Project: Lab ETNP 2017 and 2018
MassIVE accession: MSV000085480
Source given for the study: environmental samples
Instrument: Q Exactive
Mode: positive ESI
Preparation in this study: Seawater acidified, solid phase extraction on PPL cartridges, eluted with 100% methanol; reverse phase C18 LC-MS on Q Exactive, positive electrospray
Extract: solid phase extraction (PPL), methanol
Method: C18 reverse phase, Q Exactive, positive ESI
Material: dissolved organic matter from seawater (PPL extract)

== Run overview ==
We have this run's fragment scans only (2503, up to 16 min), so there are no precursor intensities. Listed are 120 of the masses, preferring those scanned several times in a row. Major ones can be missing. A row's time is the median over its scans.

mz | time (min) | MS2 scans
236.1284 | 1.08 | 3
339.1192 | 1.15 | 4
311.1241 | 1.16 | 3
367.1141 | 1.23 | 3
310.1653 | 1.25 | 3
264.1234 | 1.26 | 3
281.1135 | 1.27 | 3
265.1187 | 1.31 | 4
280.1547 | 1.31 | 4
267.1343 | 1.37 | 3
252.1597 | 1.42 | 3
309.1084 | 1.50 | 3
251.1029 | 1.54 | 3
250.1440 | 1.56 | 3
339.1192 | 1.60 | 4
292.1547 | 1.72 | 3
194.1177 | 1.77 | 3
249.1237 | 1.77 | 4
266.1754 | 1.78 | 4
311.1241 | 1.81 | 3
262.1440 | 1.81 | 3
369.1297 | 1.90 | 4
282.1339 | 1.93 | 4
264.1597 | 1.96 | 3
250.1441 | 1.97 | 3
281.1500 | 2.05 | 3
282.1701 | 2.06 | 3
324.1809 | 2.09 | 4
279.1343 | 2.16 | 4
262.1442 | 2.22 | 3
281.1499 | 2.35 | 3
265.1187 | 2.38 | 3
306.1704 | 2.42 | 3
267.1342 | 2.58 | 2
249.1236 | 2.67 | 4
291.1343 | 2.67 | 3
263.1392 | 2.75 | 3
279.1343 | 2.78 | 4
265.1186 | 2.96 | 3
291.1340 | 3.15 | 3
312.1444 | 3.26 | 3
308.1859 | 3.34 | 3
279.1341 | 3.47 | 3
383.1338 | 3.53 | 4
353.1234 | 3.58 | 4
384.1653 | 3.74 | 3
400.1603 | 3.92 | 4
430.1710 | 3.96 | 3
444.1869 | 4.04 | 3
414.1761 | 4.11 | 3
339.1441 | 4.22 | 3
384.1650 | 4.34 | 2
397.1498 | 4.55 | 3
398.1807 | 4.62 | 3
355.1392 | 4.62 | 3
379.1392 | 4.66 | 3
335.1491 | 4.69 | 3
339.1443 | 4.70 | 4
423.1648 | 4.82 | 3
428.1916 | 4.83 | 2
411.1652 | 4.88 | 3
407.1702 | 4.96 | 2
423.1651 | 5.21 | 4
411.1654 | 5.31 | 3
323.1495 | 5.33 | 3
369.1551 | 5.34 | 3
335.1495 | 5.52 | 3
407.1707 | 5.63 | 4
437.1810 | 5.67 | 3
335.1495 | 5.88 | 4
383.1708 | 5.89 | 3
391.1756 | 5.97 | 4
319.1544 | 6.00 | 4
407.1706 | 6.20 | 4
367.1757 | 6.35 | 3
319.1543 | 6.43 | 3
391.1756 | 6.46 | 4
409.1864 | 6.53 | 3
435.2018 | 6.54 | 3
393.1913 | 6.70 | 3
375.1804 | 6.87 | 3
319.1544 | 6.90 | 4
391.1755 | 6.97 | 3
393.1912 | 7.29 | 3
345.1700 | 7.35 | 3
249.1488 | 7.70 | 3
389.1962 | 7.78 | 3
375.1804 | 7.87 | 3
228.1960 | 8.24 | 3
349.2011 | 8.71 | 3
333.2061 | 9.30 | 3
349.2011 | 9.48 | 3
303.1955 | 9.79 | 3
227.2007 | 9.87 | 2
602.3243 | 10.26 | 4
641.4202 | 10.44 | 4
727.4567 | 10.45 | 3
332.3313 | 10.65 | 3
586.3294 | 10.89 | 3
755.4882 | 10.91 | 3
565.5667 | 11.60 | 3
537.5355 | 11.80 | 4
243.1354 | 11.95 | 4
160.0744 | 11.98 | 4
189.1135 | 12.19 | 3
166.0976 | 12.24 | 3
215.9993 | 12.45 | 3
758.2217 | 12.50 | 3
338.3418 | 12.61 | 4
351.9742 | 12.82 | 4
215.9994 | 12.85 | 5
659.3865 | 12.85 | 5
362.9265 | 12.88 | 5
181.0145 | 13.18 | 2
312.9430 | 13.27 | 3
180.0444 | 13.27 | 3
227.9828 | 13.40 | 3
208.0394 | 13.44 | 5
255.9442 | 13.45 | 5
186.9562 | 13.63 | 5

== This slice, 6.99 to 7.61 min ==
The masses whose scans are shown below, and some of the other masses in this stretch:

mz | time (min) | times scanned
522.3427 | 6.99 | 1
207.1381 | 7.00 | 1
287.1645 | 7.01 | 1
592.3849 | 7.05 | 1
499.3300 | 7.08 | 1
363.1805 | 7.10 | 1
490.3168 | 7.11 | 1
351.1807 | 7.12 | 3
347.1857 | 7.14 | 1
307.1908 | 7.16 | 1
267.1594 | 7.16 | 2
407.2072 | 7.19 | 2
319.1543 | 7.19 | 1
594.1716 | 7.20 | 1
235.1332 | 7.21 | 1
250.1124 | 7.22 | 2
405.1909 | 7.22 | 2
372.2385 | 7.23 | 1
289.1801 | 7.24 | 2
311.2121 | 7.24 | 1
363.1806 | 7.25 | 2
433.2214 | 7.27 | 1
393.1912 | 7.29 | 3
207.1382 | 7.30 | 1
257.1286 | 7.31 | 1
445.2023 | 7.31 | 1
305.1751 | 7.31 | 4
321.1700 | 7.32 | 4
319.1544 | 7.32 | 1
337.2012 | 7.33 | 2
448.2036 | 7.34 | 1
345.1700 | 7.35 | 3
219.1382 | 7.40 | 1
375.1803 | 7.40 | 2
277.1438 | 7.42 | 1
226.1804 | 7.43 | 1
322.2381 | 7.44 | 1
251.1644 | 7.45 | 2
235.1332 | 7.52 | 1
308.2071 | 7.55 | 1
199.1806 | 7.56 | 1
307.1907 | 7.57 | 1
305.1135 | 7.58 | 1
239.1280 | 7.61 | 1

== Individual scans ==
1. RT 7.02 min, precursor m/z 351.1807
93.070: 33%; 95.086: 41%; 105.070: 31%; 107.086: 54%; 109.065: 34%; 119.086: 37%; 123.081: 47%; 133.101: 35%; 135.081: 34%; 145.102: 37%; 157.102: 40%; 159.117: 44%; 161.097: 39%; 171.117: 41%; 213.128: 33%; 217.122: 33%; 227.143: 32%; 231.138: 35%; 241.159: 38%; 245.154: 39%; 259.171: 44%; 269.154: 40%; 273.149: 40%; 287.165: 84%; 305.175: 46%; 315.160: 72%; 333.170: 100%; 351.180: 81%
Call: Ion C19H27O6+, likely [M+H]+ of C19H26O6; structure open.
Peak assignments:
351.180 = C19H27O6+ (precursor)
333.170 = C19H25O5+ (loss of H2O)
315.160 = C19H23O4+ (loss of 2 H2O)
305.175 = C18H25O4+ (loss of CH2O2)
287.165 = C18H23O3+ (loss of CH2O2 + H2O)
273.149 = C17H21O3+ (loss of C2H6O3)
269.154 = C18H21O2+
245.154 = C16H21O2+
241.159 = C17H21O+
231.138 = C15H19O2+
227.143 = C16H19O+
217.122 = C14H17O2+
213.128 = C15H17O+
171.117 = C13H15+
161.097 = C11H13O+
159.117 = C12H15+
157.102 = C12H13+
135.081 = C9H11O+
123.081 = C8H11O+
119.086 = C9H11+
109.065 = C7H9O+
107.086 = C8H11+
105.070 = C8H9+
95.086 = C7H11+
93.070 = C7H9+

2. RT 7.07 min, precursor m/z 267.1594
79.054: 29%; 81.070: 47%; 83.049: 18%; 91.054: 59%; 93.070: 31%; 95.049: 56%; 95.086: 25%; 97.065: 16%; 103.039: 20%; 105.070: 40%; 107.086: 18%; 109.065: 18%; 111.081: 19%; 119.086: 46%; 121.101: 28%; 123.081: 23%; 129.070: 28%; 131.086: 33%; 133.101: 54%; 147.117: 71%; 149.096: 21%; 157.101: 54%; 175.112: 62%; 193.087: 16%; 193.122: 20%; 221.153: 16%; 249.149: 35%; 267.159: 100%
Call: Ion formula C15H23O4+; adduct and structure open.
Peak assignments:
267.159 = C15H23O4+ (precursor)
249.149 = C15H21O3+ (loss of H2O)
221.153 = C14H21O2+ (loss of CH2O2)
193.122 = C12H17O2+ (loss of C3H6O2)
175.112 = C12H15O+ (loss of C3H8O3)
157.101 = C12H13+
149.096 = C10H13O+
147.117 = C11H15+
131.086 = C10H11+
129.070 = C10H9+
123.081 = C8H11O+
121.101 = C9H13+
119.086 = C9H11+
111.081 = C7H11O+
109.065 = C7H9O+
107.086 = C8H11+
105.070 = C8H9+
103.039 = C4H7O3+
97.065 = C6H9O+
95.086 = C7H11+
95.049 = C6H7O+
93.070 = C7H9+
91.054 = C7H7+
83.049 = C5H7O+
81.070 = C6H9+
79.054 = C6H7+

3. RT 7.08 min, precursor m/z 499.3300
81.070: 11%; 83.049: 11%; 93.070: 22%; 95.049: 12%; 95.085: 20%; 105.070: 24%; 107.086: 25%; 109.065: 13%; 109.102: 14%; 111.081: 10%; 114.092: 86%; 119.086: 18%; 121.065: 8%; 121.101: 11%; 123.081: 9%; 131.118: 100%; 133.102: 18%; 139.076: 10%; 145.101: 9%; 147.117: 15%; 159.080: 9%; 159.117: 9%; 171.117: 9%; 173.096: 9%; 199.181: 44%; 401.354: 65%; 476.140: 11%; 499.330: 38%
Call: Candidate ion formulas, none certain: C26H48N2O5P+ 0.22. Neutral losses: H3PO4 to 401.354. Fragments with one fitting formula: 171.117 C13H15+, 159.117 C12H15+, 159.080 C11H11O+, 147.117 C11H15+, 139.076 C8H11O2+, 131.118 C6H15N2O+, 123.081 C8H11O+, 121.101 C9H13+, 121.065 C8H9O+, 119.086 C9H11+, 114.092 C6H12NO+, 111.081 C7H11O+, 109.102 C8H13+, 109.065 C7H9O+, 107.086 C8H11+, 105.070 C8H9+, 95.085 C7H11+, 95.049 C6H7O+, 93.070 C7H9+, 83.049 C5H7O+, 81.070 C6H9+.

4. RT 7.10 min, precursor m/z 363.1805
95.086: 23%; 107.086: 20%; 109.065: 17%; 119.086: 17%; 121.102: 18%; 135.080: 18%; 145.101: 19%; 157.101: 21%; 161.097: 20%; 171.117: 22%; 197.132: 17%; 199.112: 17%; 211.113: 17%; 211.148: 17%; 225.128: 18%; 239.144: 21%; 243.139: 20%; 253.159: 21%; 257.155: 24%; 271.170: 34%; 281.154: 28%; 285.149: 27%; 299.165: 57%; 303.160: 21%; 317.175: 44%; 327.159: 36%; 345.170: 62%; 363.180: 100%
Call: Ion C20H27O6+, likely [M+H]+ of C20H26O6; structure open.
Peak assignments:
363.180 = C20H27O6+ (precursor)
345.170 = C20H25O5+ (loss of H2O)
327.159 = C20H23O4+ (loss of 2 H2O)
317.175 = C19H25O4+ (loss of CH2O2)
303.160 = C18H23O4+ (loss of C2H4O2)
299.165 = C19H23O3+ (loss of CH2O2 + H2O)
285.149 = C18H21O3+ (loss of C2H6O3)
281.154 = C19H21O2+
271.170 = C18H23O2+ (loss of C2H4O4)
257.155 = C17H21O2+
253.159 = C18H21O+
243.139 = C16H19O2+
239.144 = C17H19O+
225.128 = C16H17O+
211.148 = C16H19+
211.113 = C15H15O+
199.112 = C14H15O+
197.132 = C15H17+
171.117 = C13H15+
161.097 = C11H13O+
157.101 = C12H13+
135.080 = C9H11O+
121.102 = C9H13+
119.086 = C9H11+
109.065 = C7H9O+
107.086 = C8H11+
95.086 = C7H11+

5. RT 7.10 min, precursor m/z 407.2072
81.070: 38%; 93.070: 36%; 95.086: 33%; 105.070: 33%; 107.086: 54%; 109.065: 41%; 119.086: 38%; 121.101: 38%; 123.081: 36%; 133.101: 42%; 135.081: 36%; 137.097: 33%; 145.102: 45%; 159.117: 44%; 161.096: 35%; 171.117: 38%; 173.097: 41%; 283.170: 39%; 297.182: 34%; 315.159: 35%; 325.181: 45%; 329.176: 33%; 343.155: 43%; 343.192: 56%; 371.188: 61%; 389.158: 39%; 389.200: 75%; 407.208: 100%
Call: Ion C22H31O7+, likely [M+H]+ of C22H30O7; structure open. This scan alone may not settle the call.
Peak assignments:
407.208 = C22H31O7+ (precursor)
343.192 = C21H27O4+ (loss of CH2O2 + H2O)
343.155 = C20H23O5+
329.176 = C20H25O4+ (loss of C2H6O3)
325.181 = C21H25O3+
315.159 = C19H23O4+ (loss of C3H8O3)
283.170 = C19H23O2+
173.097 = C12H13O+
171.117 = C13H15+
161.096 = C11H13O+
159.117 = C12H15+
137.097 = C9H13O+
135.081 = C9H11O+
123.081 = C8H11O+
121.101 = C9H13+
119.086 = C9H11+
109.065 = C7H9O+
107.086 = C8H11+
105.070 = C8H9+
95.086 = C7H11+
93.070 = C7H9+
81.070 = C6H9+

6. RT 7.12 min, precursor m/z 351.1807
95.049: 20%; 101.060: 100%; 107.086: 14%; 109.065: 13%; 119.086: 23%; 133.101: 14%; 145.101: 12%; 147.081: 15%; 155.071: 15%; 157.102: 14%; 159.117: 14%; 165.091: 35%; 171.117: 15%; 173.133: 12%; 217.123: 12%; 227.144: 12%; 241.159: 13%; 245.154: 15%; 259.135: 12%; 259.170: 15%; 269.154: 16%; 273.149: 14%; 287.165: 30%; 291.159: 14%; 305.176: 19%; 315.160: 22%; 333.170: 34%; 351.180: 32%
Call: Ion C19H27O6+, likely [M+H]+ of C19H26O6; structure open.
Peak assignments:
351.180 = C19H27O6+ (precursor)
333.170 = C19H25O5+ (loss of H2O)
315.160 = C19H23O4+ (loss of 2 H2O)
305.176 = C18H25O4+ (loss of CH2O2)
291.159 = C17H23O4+ (loss of C2H4O2)
287.165 = C18H23O3+ (loss of CH2O2 + H2O)
273.149 = C17H21O3+ (loss of C2H6O3)
269.154 = C18H21O2+
259.170 = C17H23O2+ (loss of C2H4O4)
245.154 = C16H21O2+
241.159 = C17H21O+
227.144 = C16H19O+
217.123 = C14H17O2+
173.133 = C13H17+
171.117 = C13H15+
165.091 = C10H13O2+
159.117 = C12H15+
157.102 = C12H13+
155.071 = C8H11O3+
147.081 = C10H11O+
119.086 = C9H11+
109.065 = C7H9O+
107.086 = C8H11+
101.060 = C5H9O2+
95.049 = C6H7O+

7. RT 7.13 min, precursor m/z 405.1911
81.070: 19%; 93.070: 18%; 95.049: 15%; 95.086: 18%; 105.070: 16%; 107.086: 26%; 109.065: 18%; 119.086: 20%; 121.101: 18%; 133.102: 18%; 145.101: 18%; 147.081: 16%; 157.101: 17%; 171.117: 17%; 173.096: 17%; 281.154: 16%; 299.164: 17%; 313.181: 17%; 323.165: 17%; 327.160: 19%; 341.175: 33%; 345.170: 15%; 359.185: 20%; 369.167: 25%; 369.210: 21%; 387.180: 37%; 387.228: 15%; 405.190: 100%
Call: Ion C22H29O7+, likely [M+H]+ of C22H28O7; structure open.
Peak assignments:
405.190 = C22H29O7+ (precursor)
387.180 = C22H27O6+ (loss of H2O)
359.185 = C21H27O5+ (loss of CH2O2)
345.170 = C20H25O5+ (loss of C2H4O2)
341.175 = C21H25O4+ (loss of CH2O2 + H2O)
327.160 = C20H23O4+ (loss of C2H6O3)
323.165 = C21H23O3+
313.181 = C20H25O3+ (loss of C2H4O4)
299.164 = C19H23O3+
281.154 = C19H21O2+
173.096 = C12H13O+
171.117 = C13H15+
157.101 = C12H13+
147.081 = C10H11O+
121.101 = C9H13+
119.086 = C9H11+
109.065 = C7H9O+
107.086 = C8H11+
105.070 = C8H9+
95.086 = C7H11+
95.049 = C6H7O+
93.070 = C7H9+
81.070 = C6H9+

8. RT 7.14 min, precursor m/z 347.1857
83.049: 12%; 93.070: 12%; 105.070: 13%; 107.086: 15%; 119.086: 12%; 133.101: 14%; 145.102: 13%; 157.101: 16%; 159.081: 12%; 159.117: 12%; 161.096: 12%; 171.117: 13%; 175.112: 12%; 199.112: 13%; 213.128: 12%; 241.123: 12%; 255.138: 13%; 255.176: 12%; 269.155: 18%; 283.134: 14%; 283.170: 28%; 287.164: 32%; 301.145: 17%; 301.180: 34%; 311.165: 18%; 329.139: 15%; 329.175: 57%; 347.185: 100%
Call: Ion formula C20H27O5+; adduct and structure open.
Peak assignments:
347.185 = C20H27O5+ (precursor)
329.175 = C20H25O4+ (loss of H2O)
311.165 = C20H23O3+ (loss of 2 H2O)
301.180 = C19H25O3+ (loss of CH2O2)
301.145 = C18H21O4+ (loss of C2H6O)
287.164 = C18H23O3+ (loss of C2H4O2)
283.170 = C19H23O2+ (loss of CH2O2 + H2O)
269.155 = C18H21O2+ (loss of C2H6O3)
255.176 = C18H23O+ (loss of C2H4O4)
255.138 = C17H19O2+ (loss of C3H8O3)
241.123 = C16H17O2+
213.128 = C15H17O+
199.112 = C14H15O+
175.112 = C12H15O+
171.117 = C13H15+
161.096 = C11H13O+
159.117 = C12H15+
159.081 = C11H11O+
157.101 = C12H13+
119.086 = C9H11+
107.086 = C8H11+
105.070 = C8H9+
93.070 = C7H9+
83.049 = C5H7O+

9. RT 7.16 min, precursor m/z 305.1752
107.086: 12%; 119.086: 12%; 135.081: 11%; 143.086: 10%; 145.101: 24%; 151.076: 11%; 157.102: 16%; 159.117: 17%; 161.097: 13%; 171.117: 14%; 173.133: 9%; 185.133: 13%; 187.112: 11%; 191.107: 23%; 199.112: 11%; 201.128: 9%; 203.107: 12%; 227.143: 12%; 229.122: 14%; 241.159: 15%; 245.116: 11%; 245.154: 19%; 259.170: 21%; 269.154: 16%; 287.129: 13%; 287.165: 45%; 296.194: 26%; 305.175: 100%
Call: Ion formula C18H25O4+; adduct and structure open.
Possible structures for C18H24O4 [M+H]+ (probability):
8% CC1CCC2C3=C1C(=O)OC3(O)C1(C)CC(=O)CC1CC2C
5% CC1=CC(=O)C(C)(CCC(=O)O)C2C3CC4CC12CC4(C)O3
87% other
Peak assignments:
305.175 = C18H25O4+ (precursor)
287.165 = C18H23O3+ (loss of H2O)
269.154 = C18H21O2+ (loss of 2 H2O)
259.170 = C17H23O2+ (loss of CH2O2)
245.154 = C16H21O2+ (loss of C2H4O2)
245.116 = C15H17O3+ (loss of C3H8O)
241.159 = C17H21O+ (loss of CH2O2 + H2O)
229.122 = C15H17O2+ (loss of C3H8O2)
227.143 = C16H19O+ (loss of C2H6O3)
203.107 = C13H15O2+
201.128 = C14H17O+
199.112 = C14H15O+
191.107 = C12H15O2+
187.112 = C13H15O+
185.133 = C14H17+
173.133 = C13H17+
171.117 = C13H15+
161.097 = C11H13O+
159.117 = C12H15+
157.102 = C12H13+
151.076 = C9H11O2+
143.086 = C11H11+
135.081 = C9H11O+
119.086 = C9H11+
107.086 = C8H11+

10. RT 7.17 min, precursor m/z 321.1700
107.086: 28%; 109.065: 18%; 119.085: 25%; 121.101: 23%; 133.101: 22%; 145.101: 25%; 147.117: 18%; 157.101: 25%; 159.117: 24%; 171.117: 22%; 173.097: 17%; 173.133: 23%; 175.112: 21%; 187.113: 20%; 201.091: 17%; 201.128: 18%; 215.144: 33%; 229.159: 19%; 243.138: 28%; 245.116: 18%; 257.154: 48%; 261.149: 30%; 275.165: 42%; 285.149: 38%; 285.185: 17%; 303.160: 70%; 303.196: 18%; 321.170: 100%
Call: Ion C18H25O5+, likely [M+H]+ of C18H24O5; structure open.
Peak assignments:
321.170 = C18H25O5+ (precursor)
303.160 = C18H23O4+ (loss of H2O)
285.149 = C18H21O3+ (loss of 2 H2O)
275.165 = C17H23O3+ (loss of CH2O2)
261.149 = C16H21O3+ (loss of C2H4O2)
257.154 = C17H21O2+ (loss of CH2O2 + H2O)
243.138 = C16H19O2+ (loss of C2H6O3)
229.159 = C16H21O+ (loss of C2H4O4)
215.144 = C15H19O+
201.128 = C14H17O+
201.091 = C13H13O2+
187.113 = C13H15O+
175.112 = C12H15O+
173.133 = C13H17+
173.097 = C12H13O+
171.117 = C13H15+
159.117 = C12H15+
157.101 = C12H13+
147.117 = C11H15+
121.101 = C9H13+
119.085 = C9H11+
109.065 = C7H9O+
107.086 = C8H11+

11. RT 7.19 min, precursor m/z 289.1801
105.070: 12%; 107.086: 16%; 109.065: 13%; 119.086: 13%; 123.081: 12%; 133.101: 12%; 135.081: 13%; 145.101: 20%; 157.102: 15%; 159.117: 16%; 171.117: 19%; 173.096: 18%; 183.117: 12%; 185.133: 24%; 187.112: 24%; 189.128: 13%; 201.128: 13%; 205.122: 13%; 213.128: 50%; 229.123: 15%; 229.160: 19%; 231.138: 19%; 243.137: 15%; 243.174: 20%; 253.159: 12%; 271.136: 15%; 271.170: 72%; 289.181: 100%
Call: Ion formula C18H25O3+; adduct and structure open.
Peak assignments:
289.181 = C18H25O3+ (precursor)
271.170 = C18H23O2+ (loss of H2O)
253.159 = C18H21O+ (loss of 2 H2O)
243.174 = C17H23O+ (loss of CH2O2)
231.138 = C15H19O2+ (loss of C3H6O)
229.123 = C15H17O2+ (loss of C3H8O)
213.128 = C15H17O+ (loss of C3H8O2)
205.122 = C13H17O2+ (loss of C5H8O)
201.128 = C14H17O+ (loss of C4H8O2)
189.128 = C13H17O+
187.112 = C13H15O+
185.133 = C14H17+
183.117 = C14H15+
173.096 = C12H13O+
171.117 = C13H15+
159.117 = C12H15+
157.102 = C12H13+
135.081 = C9H11O+
123.081 = C8H11O+
119.086 = C9H11+
109.065 = C7H9O+
107.086 = C8H11+
105.070 = C8H9+

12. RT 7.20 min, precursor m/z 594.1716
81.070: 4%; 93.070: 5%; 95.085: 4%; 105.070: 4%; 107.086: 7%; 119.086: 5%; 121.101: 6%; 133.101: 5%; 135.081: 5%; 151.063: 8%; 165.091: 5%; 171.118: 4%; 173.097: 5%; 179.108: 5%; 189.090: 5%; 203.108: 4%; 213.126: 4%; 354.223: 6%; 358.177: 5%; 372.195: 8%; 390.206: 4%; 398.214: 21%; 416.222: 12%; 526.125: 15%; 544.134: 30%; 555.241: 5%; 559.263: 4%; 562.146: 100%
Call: Neutral losses: CH4O to 562.146. Fragments with one fitting formula: 121.101 C9H13+, 107.086 C8H11+, 93.070 C7H9+.

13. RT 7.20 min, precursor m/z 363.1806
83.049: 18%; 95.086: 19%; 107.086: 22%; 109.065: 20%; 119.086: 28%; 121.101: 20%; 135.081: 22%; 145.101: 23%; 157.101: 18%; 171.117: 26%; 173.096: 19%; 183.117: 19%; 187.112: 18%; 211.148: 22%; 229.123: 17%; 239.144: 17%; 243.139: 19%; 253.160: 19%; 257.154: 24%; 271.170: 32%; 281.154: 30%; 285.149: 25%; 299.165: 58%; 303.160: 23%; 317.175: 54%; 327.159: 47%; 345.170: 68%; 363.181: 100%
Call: Ion C20H27O6+, likely [M+H]+ of C20H26O6; structure open.
Peak assignments:
363.181 = C20H27O6+ (precursor)
345.170 = C20H25O5+ (loss of H2O)
327.159 = C20H23O4+ (loss of 2 H2O)
317.175 = C19H25O4+ (loss of CH2O2)
303.160 = C18H23O4+ (loss of C2H4O2)
299.165 = C19H23O3+ (loss of CH2O2 + H2O)
285.149 = C18H21O3+ (loss of C2H6O3)
281.154 = C19H21O2+
271.170 = C18H23O2+ (loss of C2H4O4)
257.154 = C17H21O2+
253.160 = C18H21O+
243.139 = C16H19O2+
239.144 = C17H19O+
229.123 = C15H17O2+
211.148 = C16H19+
187.112 = C13H15O+
183.117 = C14H15+
173.096 = C12H13O+
171.117 = C13H15+
157.101 = C12H13+
135.081 = C9H11O+
121.101 = C9H13+
119.086 = C9H11+
109.065 = C7H9O+
107.086 = C8H11+
95.086 = C7H11+
83.049 = C5H7O+

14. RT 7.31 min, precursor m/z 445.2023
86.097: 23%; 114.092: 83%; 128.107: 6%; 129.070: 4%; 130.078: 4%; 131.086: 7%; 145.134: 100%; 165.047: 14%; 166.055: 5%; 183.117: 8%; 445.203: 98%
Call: Candidate ion formulas, none certain: C22H35Cl2N2O3+ 0.10. Fragments with one fitting formula: 145.134 C7H17N2O+, 131.086 C10H11+, 128.107 C7H14NO+, 114.092 C6H12NO+, 86.097 C5H12N+. Often a marker: 86.097 (leucine or isoleucine immonium); isomers are possible.

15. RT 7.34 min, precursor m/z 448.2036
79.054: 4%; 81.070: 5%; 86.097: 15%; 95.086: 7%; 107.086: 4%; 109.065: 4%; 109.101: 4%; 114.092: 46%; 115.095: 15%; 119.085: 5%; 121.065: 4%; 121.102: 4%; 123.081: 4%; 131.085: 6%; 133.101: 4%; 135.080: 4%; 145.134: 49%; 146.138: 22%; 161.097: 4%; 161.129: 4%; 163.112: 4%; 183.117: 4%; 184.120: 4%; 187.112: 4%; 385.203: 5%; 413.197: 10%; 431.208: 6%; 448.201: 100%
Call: Fragments with one fitting formula: 163.112 C11H15O+, 161.129 C7H17N2O2+, 145.134 C7H17N2O+, 135.080 C9H11O+, 131.085 C10H11+, 123.081 C8H11O+, 121.102 C9H13+, 121.065 C8H9O+, 119.085 C9H11+, 114.092 C6H12NO+, 109.101 C8H13+, 109.065 C7H9O+, 107.086 C8H11+, 95.086 C7H11+, 86.097 C5H12N+, 81.070 C6H9+, 79.054 C6H7+. Often a marker: 86.097 (leucine or isoleucine immonium); isomers are possible.

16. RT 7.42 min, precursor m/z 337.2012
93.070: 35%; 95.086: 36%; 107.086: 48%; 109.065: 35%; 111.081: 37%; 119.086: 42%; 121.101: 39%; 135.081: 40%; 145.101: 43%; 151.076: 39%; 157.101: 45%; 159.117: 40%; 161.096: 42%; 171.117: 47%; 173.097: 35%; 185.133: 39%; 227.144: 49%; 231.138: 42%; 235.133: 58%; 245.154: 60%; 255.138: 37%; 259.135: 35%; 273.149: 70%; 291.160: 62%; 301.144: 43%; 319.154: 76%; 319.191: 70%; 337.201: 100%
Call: Ion formula C19H29O5+; adduct and structure open. This scan alone may not settle the call.
Peak assignments:
337.201 = C19H29O5+ (precursor)
319.191 = C19H27O4+ (loss of H2O)
291.160 = C17H23O4+ (loss of C2H6O)
273.149 = C17H21O3+
255.138 = C17H19O2+
245.154 = C16H21O2+ (loss of C3H8O3)
235.133 = C14H19O3+
231.138 = C15H19O2+
227.144 = C16H19O+
185.133 = C14H17+
173.097 = C12H13O+
171.117 = C13H15+
161.096 = C11H13O+
159.117 = C12H15+
157.101 = C12H13+
151.076 = C9H11O2+
135.081 = C9H11O+
121.101 = C9H13+
119.086 = C9H11+
111.081 = C7H11O+
109.065 = C7H9O+
107.086 = C8H11+
95.086 = C7H11+
93.070 = C7H9+

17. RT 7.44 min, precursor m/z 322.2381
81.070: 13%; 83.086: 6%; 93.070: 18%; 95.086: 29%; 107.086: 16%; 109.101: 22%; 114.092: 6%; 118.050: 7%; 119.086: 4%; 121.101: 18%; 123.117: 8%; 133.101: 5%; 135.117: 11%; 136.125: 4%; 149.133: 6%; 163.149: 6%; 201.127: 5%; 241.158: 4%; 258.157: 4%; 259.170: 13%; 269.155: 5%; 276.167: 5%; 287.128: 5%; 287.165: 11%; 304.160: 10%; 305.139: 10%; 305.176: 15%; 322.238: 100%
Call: Ion formula probably C19H32NO3+.
Peak assignments:
322.238 = C19H32NO3+ (precursor)
259.170 = C17H23O2+
241.158 = C17H21O+
163.149 = C12H19+
149.133 = C11H17+
135.117 = C10H15+
123.117 = C9H15+
121.101 = C9H13+
119.086 = C9H11+
118.050 = C4H8NO3+
114.092 = C6H12NO+
109.101 = C8H13+
107.086 = C8H11+
95.086 = C7H11+
93.070 = C7H9+
83.086 = C6H11+
81.070 = C6H9+

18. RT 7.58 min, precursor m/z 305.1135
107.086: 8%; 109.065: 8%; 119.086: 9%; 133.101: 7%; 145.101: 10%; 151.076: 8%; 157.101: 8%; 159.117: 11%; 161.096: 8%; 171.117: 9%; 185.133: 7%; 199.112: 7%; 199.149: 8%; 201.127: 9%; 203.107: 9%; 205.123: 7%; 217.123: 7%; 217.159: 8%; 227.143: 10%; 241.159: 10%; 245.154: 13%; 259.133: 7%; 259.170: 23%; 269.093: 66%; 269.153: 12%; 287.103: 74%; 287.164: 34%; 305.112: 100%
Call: Ion formula probably C15H17N2O5+.
Peak assignments:
305.112 = C15H17N2O5+ (precursor)
287.103 = C15H15N2O4+ (loss of H2O)
269.093 = C15H13N2O3+ (loss of 2 H2O)
217.123 = C14H17O2+ (loss of CN2O3)
205.123 = C13H17O2+ (loss of C2N2O3)
203.107 = C13H15O2+
201.127 = C14H17O+
199.112 = C14H15O+
185.133 = C14H17+
171.117 = C13H15+
161.096 = C11H13O+
159.117 = C12H15+
157.101 = C12H13+
151.076 = C9H11O2+
119.086 = C9H11+
109.065 = C7H9O+
107.086 = C8H11+

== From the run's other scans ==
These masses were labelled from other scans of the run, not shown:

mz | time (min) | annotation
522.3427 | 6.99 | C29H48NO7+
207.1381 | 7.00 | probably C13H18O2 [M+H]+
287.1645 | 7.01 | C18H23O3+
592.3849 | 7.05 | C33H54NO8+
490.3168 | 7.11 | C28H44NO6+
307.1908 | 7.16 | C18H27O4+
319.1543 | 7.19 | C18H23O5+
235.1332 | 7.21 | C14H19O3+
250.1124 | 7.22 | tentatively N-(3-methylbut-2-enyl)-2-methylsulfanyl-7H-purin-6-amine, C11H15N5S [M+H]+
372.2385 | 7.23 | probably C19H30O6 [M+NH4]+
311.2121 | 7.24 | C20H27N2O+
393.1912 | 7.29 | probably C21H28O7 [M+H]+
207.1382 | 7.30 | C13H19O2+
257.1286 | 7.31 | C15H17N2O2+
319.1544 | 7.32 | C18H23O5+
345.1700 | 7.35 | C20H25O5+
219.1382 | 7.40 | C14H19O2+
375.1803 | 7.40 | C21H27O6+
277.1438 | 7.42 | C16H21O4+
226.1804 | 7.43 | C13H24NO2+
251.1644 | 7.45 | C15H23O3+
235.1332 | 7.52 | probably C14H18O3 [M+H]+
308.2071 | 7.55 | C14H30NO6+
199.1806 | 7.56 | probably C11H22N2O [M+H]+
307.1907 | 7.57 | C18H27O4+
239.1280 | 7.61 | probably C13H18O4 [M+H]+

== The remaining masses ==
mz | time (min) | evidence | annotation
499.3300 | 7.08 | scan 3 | not assigned
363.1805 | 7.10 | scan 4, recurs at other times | probably C20H26O6 [M+H]+ (perhaps background, or a peak's tail)
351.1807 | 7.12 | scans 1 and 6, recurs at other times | probably C19H26O6 [M+H]+ (perhaps background, or a peak's tail)
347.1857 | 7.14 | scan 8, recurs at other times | C20H27O5+ (perhaps background, or a peak's tail)
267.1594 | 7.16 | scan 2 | C15H23O4+
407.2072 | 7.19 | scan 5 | probably C22H30O7 [M+H]+
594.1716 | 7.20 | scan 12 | not assigned
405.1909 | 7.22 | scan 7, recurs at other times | probably C22H28O7 [M+H]+ (perhaps background, or a peak's tail)
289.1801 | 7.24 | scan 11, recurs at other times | C18H25O3+ (perhaps background, or a peak's tail)
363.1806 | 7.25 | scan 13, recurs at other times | probably C20H26O6 [M+H]+ (perhaps background, or a peak's tail)
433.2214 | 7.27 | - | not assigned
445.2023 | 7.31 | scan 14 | not assigned
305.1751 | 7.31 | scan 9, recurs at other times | C18H25O4+ (perhaps background, or a peak's tail)
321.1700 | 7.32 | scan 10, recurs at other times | probably C18H24O5 [M+H]+ (perhaps background, or a peak's tail)
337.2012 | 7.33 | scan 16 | probably C19H29O5+
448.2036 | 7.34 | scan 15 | not assigned
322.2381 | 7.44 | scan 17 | tentatively C19H32NO3+
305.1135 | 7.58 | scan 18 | tentatively C15H17N2O5+